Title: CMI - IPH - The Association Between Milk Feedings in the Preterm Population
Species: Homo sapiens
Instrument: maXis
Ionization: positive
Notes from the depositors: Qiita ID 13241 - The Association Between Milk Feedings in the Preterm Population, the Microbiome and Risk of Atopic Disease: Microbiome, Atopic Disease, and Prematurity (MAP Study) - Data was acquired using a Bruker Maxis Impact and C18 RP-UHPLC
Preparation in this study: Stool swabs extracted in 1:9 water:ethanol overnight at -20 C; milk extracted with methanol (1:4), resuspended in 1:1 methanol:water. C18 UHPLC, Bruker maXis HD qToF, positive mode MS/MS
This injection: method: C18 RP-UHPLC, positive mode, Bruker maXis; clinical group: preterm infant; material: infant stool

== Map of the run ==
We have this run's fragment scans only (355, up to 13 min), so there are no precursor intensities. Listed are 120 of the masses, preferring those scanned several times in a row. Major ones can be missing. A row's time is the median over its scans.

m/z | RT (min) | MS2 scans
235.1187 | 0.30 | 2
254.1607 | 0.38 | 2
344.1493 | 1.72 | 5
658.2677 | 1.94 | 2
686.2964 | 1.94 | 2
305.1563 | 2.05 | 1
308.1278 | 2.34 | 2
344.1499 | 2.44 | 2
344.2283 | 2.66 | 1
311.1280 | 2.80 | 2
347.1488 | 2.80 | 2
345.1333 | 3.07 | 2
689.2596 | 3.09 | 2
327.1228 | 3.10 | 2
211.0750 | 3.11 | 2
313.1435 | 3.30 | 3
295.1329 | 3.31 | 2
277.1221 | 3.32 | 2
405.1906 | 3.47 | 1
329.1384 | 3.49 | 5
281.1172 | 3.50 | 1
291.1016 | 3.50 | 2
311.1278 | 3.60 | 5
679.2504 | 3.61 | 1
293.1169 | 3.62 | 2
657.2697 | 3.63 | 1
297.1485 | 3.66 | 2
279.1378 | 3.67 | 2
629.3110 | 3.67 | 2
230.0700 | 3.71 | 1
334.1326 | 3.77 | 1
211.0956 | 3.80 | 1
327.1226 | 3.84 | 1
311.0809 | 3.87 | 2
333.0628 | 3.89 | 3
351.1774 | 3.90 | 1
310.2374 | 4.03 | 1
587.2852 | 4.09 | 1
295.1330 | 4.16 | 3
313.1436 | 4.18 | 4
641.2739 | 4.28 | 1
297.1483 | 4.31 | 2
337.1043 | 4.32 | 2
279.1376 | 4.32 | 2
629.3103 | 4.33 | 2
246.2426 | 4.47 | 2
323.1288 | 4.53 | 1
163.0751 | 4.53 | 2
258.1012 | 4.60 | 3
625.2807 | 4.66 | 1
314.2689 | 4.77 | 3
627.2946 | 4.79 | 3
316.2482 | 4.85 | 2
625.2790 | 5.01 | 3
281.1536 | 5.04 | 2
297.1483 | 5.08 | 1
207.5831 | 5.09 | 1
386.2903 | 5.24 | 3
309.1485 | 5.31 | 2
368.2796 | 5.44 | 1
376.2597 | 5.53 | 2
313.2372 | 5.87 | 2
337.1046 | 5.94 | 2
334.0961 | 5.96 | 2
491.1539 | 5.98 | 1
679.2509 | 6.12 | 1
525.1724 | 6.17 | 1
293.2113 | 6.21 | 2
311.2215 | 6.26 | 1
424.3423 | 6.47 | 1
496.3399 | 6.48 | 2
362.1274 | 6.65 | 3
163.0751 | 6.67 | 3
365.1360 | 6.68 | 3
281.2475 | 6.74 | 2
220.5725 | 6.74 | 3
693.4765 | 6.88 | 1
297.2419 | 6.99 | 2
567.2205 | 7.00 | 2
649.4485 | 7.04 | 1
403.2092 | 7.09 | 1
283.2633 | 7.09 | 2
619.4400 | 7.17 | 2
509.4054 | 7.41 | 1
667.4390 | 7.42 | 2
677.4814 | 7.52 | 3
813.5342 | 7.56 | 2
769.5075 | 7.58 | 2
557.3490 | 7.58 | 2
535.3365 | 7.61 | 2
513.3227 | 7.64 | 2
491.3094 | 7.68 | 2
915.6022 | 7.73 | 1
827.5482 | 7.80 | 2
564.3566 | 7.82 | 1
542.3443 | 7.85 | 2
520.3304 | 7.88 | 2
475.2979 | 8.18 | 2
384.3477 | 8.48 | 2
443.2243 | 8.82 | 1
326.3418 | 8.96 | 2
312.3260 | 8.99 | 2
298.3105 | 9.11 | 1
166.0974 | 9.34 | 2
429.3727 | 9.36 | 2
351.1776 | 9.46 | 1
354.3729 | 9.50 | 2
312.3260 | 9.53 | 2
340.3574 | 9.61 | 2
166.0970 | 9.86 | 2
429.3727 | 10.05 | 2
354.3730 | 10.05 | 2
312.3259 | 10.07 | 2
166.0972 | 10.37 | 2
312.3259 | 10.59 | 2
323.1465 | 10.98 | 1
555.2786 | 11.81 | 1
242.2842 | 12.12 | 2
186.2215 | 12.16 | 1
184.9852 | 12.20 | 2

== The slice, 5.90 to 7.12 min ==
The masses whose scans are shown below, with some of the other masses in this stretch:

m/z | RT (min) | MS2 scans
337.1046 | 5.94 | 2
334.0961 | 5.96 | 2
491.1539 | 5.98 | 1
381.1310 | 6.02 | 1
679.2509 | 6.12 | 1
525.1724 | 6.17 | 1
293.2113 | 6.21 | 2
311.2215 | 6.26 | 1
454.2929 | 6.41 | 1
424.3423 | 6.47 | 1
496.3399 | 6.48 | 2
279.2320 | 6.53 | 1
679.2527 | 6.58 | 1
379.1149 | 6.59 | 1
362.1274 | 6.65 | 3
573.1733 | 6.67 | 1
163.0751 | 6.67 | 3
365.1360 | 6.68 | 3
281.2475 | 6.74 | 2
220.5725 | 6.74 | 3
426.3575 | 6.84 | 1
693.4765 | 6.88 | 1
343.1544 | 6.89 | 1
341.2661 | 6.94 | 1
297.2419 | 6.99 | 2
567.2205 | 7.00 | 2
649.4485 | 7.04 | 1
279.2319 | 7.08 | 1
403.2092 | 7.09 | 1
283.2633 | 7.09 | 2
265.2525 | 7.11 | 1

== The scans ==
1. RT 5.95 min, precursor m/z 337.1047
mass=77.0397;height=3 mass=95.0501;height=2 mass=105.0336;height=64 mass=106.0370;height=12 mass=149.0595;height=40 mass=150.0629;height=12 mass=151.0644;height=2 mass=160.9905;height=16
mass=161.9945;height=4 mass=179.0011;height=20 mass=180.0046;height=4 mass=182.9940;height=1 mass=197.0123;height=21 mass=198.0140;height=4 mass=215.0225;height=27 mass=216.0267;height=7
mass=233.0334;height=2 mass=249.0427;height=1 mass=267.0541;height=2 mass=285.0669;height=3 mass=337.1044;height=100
[M+Na]+ of C18H18O5, probably Diethylene glycol dibenzoate, O=C(OCCOCCOC(=O)c1ccccc1)c1ccccc1.

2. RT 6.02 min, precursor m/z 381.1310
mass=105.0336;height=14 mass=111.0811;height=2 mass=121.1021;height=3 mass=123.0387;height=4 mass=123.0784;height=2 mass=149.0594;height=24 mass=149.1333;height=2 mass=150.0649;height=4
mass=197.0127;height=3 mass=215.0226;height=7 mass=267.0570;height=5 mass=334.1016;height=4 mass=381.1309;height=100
[M+Na]+ of C20H22O6, probably Triethylene glycol dibenzoate, O=C(OCCOCCOCCOC(=O)c1ccccc1)c1ccccc1. Estimated probability 0.78. Class: Benzene and substituted derivatives.
Peak formulas, by exact mass:
381.1309: C20H22NaO6+ (precursor)
149.1333: C11H17+
149.0594: C9H9O2+ (*CCOC(=O)c1ccccc1)
123.0784: C6H12NaO+
121.1021: C9H13+
111.0811: C7H11O+
105.0336: C7H5O+ benzoyl
Structure candidates for C20H22O6 [M+Na]+, most likely first:
Triethylene glycol dibenzoate, O=C(OCCOCCOCCOC(=O)c1ccccc1)c1ccccc1 78%
not listed 22%

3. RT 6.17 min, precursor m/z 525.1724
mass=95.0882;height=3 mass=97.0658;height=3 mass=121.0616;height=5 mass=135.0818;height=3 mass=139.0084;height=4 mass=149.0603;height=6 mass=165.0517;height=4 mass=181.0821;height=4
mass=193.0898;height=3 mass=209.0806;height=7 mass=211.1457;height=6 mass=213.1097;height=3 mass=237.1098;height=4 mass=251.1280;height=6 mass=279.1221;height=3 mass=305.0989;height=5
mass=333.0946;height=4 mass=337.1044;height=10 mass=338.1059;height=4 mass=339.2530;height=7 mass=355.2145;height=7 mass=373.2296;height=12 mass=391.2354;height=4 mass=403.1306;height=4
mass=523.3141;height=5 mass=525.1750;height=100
The ion is C26H30NaO10+. Another ion of the same compound would help confirm this.

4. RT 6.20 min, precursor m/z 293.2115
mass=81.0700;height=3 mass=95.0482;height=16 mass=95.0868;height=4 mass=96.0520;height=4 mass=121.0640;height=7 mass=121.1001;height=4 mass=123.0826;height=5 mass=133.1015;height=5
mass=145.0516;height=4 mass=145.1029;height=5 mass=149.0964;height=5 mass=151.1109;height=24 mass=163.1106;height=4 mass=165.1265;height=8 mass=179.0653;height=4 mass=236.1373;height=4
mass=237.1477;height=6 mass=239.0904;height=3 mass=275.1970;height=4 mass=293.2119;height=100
Ion C18H29O3+, likely [M+H]+ of C18H28O3; structure open. Estimated probability 0.74.
Peak formulas, by exact mass:
293.2119: C18H29O3+ (precursor)
237.1477: C14H21O3+ (loss of C4H8)
165.1265: C11H17O+
151.1109: C10H15O+
149.0964: C10H13O+
133.1015: C10H13+
121.0640: C8H9O+
95.0482: C6H7O+
81.0700: C6H9+

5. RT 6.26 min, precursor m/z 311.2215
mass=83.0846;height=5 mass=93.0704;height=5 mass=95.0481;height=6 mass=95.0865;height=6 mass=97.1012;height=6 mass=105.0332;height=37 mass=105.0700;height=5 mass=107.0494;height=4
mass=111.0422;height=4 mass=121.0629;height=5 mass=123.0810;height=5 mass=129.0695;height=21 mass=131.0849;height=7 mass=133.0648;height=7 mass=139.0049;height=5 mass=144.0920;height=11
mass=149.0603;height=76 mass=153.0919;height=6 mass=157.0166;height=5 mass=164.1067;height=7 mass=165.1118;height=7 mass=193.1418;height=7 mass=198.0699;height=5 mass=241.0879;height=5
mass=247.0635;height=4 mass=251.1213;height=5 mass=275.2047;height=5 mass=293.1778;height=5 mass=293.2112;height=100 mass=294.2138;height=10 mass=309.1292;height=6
Ion C18H31O4+, likely [M+H]+ of C18H30O4; structure open. Estimated probability 0.82.
Peak formulas, by exact mass:
293.2112: C18H29O3+ (loss of H2O)
165.1118: C7H17O4+
153.0919: C9H13O2+
149.0603: C9H9O2+
133.0648: C9H9O+
131.0849: C10H11+
129.0695: C10H9+
123.0810: C8H11O+
107.0494: C7H7O+
105.0700: C8H9+
105.0332: C7H5O+
97.1012: C7H13+
95.0865: C7H11+
93.0704: C7H9+
83.0846: C6H11+

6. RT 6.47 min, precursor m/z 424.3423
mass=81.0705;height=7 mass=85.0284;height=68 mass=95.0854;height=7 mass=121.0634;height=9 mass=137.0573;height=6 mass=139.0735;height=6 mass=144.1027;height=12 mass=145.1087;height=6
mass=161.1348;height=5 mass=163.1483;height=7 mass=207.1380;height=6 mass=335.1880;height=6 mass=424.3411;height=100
The ion is C25H46NO4+. Estimated probability 1.00. Class: Fatty Acyls.
Peak formulas, by exact mass:
424.3411: C25H46NO4+ (precursor)
207.1380: C13H19O2+
163.1483: C12H19+
144.1027: C7H14NO2+
95.0854: C7H11+
85.0284: C4H5O2+
81.0705: C6H9+

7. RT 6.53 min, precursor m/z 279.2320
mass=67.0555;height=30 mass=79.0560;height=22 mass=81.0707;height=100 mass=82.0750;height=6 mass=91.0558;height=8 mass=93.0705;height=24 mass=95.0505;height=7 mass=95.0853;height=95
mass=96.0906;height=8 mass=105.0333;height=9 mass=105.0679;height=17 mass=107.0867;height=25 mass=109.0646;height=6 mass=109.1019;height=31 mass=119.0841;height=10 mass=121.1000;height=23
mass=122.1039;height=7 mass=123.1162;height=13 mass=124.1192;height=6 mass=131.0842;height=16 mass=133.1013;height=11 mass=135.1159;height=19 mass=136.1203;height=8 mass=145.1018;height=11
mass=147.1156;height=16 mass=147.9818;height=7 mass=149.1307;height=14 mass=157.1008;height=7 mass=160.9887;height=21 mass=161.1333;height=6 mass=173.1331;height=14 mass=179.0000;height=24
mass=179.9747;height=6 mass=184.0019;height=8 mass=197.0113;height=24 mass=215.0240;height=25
The ion is C18H31O2+. Estimated probability 0.98. Class: Fatty Acyls. A better scan would help confirm this.
Peak formulas, by exact mass:
161.1333: C12H17+
145.1018: C11H13+
135.1159: C10H15+
133.1013: C10H13+
123.1162: C9H15+
109.1019: C8H13+
109.0646: C7H9O+
105.0333: C7H5O+
95.0853: C7H11+
93.0705: C7H9+
81.0707: C6H9+

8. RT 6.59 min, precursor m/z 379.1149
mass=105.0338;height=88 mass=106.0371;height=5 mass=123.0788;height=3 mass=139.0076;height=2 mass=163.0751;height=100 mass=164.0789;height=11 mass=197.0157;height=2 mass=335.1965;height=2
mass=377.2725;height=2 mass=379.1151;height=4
Ion C20H20NaO6+, likely [M+Na]+ of C20H20O6; structure open. Estimated probability 0.81. Class: Benzene and substituted derivatives.
Peak formulas, by exact mass:
379.1151: C20H20NaO6+ (precursor)
163.0751: C10H11O2+
105.0338: C7H5O+
Structure candidates for C20H20O6 [M+Na]+, most likely first:
CC(COC(=O)C(C)OC(=O)c1ccccc1)OC(=O)c1ccccc1 (in silico) 6%
CC(COC(=O)c1ccccc1)OC(=O)C(C)OC(=O)c1ccccc1 (in silico) 4%
not listed 90%

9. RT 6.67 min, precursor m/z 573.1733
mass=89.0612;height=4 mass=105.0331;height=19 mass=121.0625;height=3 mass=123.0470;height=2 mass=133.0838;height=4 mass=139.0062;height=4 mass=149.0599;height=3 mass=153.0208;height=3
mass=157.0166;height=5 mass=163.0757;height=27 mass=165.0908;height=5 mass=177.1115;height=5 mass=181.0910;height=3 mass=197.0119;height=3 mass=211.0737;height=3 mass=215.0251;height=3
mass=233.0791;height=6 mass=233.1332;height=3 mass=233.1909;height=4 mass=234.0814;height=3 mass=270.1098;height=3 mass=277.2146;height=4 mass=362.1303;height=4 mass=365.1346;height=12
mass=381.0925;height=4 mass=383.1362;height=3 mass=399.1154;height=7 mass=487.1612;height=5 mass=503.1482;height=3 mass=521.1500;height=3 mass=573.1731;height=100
Ion C30H30NaO10+, likely [M+Na]+ of C30H30O10; structure open. Another ion of the same compound would help confirm this. Estimated probability 0.79.
Peak formulas, by exact mass:
573.1731: C30H30NaO10+ (precursor)
487.1612: C25H27O10+ (loss of C5H3Na)
233.1332: C18H17+
233.0791: C11H14NaO4+
211.0737: C12H12NaO2+
177.1115: C8H17O4+
165.0908: C10H13O2+
163.0757: C10H11O2+
149.0599: C9H9O2+
121.0625: C6H10NaO+
105.0331: C7H5O+

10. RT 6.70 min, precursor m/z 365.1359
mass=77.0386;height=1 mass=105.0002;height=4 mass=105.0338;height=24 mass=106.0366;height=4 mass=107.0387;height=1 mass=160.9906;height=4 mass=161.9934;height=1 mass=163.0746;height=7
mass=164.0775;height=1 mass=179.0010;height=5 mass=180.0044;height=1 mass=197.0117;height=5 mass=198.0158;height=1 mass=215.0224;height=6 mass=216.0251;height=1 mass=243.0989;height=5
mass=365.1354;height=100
Tentatively Di(propylene glycol) dibenzoate, CC(COCC(C)OC(=O)c1ccccc1)OC(=O)c1ccccc1 (C20H22O5, [M+Na]+). Estimated probability 0.55. Class: Benzene and substituted derivatives.
Peak formulas, by exact mass:
365.1354: C20H22NaO5+ (precursor)
243.0989: C13H16NaO3+
163.0746: C10H11O2+
105.0338: C7H5O+
Structure candidates for C20H22O5 [M+Na]+, most likely first:
Di(propylene glycol) dibenzoate, CC(COCC(C)OC(=O)c1ccccc1)OC(=O)c1ccccc1 55%
2-(2-benzoyloxypropoxy)propyl benzoate, CC(COC(=O)c1ccccc1)OCC(C)OC(=O)c1ccccc1 16%
2-(1-benzoyloxypropan-2-yloxy)propyl benzoate, CC(COC(=O)c1ccccc1)OC(C)COC(=O)c1ccccc1 7%
not listed 22%

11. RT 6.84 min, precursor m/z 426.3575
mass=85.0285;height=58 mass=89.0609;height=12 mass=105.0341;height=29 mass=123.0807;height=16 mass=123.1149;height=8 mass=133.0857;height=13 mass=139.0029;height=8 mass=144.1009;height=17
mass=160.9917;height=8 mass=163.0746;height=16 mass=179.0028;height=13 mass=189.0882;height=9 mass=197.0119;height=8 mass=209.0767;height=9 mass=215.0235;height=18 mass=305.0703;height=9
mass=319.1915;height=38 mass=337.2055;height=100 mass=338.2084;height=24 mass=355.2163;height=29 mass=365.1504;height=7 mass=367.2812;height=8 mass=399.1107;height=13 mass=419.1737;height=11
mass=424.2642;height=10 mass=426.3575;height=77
Tentative composition C25H48NO4+. A better scan would help confirm this. Some main peaks are unassigned, so the spectrum may be mixed.

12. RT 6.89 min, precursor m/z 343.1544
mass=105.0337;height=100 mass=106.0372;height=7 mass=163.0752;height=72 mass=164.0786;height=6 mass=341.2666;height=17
Likely Di(propylene glycol) dibenzoate, CC(COCC(C)OC(=O)c1ccccc1)OC(=O)c1ccccc1 or a close isomer (C20H22O5, [M+H]+). Estimated probability 0.82. Class: Benzene and substituted derivatives.
Peak formulas, by exact mass:
163.0752: C10H11O2+
105.0337: C7H5O+
Structure candidates for C20H22O5 [M+H]+, most likely first:
Di(propylene glycol) dibenzoate, CC(COCC(C)OC(=O)c1ccccc1)OC(=O)c1ccccc1 30%
2-(2-benzoyloxypropoxy)propyl benzoate, CC(COC(=O)c1ccccc1)OCC(C)OC(=O)c1ccccc1 11%
3-(3-benzoyloxypropoxy)propyl benzoate, O=C(OCCCOCCCOC(=O)c1ccccc1)c1ccccc1 10%
2-(1-benzoyloxypropan-2-yloxy)propyl benzoate, CC(COC(=O)c1ccccc1)OC(C)COC(=O)c1ccccc1 9%
not listed 40%

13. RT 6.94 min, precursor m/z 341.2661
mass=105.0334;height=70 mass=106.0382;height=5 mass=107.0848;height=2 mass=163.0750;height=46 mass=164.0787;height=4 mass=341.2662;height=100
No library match. Ranked ion formulas (unconfirmed): C18H38NaO4+ 0.14.

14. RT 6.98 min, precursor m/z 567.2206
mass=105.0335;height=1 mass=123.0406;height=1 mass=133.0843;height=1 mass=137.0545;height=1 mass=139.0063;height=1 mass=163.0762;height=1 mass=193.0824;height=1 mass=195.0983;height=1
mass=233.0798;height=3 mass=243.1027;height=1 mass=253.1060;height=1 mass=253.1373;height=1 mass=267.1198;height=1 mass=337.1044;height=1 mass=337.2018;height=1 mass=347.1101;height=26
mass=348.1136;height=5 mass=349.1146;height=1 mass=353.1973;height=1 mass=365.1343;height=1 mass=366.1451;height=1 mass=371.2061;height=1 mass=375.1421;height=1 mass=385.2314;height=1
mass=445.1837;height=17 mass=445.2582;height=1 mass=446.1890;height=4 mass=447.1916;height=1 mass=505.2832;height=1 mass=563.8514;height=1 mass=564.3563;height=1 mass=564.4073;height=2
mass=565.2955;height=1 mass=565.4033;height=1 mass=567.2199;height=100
Ion C29H36NaO10+, likely [M+Na]+ of C29H36O10; structure open. Estimated probability 0.81.
Peak formulas, by exact mass:
567.2199: C29H36NaO10+ (precursor)
445.1837: C22H30NaO8+
347.1101: C16H20NaO7+
337.1044: C18H18NaO5+

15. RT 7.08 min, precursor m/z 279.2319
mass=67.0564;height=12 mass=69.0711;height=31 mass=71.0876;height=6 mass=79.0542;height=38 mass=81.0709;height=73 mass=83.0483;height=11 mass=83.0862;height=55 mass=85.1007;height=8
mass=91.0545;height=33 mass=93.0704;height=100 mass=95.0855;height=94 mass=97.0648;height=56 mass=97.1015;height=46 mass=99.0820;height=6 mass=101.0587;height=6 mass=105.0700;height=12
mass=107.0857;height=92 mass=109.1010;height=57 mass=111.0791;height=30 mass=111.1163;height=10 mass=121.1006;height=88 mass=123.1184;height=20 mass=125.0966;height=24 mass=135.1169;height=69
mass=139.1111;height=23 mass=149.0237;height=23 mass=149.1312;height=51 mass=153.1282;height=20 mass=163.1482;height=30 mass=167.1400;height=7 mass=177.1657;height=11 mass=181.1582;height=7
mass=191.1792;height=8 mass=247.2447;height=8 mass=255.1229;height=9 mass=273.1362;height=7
The ion is C18H31O2+. Estimated probability 1.00. Class: Fatty Acyls.
Peak formulas, by exact mass:
191.1792: C14H23+ (loss of C4H8O2)
181.1582: C12H21O+ (loss of C6H10O)
163.1482: C12H19+
153.1282: C10H17O+
139.1111: C9H15O+
135.1169: C10H15+
125.0966: C8H13O+
121.1006: C9H13+
111.1163: C8H15+
109.1010: C8H13+
107.0857: C8H11+
105.0700: C8H9+
97.1015: C7H13+
97.0648: C6H9O+
95.0855: C7H11+
93.0704: C7H9+
91.0545: C7H7+
85.1007: C6H13+
83.0862: C6H11+
83.0483: C5H7O+
81.0709: C6H9+
79.0542: C6H7+

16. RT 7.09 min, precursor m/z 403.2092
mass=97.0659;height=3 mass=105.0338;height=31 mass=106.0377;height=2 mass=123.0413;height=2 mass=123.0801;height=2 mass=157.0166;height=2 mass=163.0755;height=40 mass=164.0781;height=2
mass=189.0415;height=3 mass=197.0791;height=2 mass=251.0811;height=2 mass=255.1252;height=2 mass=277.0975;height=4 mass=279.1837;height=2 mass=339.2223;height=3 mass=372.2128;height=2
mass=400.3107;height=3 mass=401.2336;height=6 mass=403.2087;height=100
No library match. No confident formula. By mass alone: 123.0801 C8H11O+.

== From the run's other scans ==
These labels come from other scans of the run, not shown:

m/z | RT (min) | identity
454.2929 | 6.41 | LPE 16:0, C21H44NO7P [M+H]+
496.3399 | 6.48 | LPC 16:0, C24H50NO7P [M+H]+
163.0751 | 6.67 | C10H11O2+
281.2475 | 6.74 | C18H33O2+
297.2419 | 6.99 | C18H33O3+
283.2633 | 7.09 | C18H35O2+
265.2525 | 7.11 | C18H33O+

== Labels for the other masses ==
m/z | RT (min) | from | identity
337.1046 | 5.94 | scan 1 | likely Diethylene glycol dibenzoate, C18H18O5 [M+Na]+, usually a lab contaminant
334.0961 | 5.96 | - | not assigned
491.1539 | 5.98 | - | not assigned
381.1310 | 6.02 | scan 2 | likely Triethylene glycol dibenzoate, C20H22O6 [M+Na]+, usually a lab contaminant
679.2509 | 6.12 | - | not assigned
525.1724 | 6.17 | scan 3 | probably C26H30NaO10+
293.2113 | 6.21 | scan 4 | probably C18H28O3 [M+H]+
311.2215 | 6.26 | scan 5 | probably C18H30O4 [M+H]+
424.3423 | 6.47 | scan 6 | C25H46NO4+
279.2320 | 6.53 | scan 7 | probably C18H31O2+
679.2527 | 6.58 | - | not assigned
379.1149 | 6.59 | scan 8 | probably C20H20O6 [M+Na]+
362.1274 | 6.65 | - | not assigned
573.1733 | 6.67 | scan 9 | probably C30H30O10 [M+Na]+
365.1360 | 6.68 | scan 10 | tentatively Di(propylene glycol) dibenzoate, C20H22O5 [M+Na]+, usually a lab contaminant
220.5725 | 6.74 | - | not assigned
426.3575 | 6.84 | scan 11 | tentatively C25H48NO4+ (the spectrum may be mixed)
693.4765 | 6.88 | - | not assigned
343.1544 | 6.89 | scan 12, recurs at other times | likely Di(propylene glycol) dibenzoate or an isomer, C20H22O5 [M+H]+, usually a lab contaminant (perhaps background, or a peak's tail)
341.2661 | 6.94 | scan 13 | not assigned
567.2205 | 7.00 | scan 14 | probably C29H36O10 [M+Na]+
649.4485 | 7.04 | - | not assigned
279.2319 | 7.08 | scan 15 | C18H31O2+
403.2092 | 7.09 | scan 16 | not assigned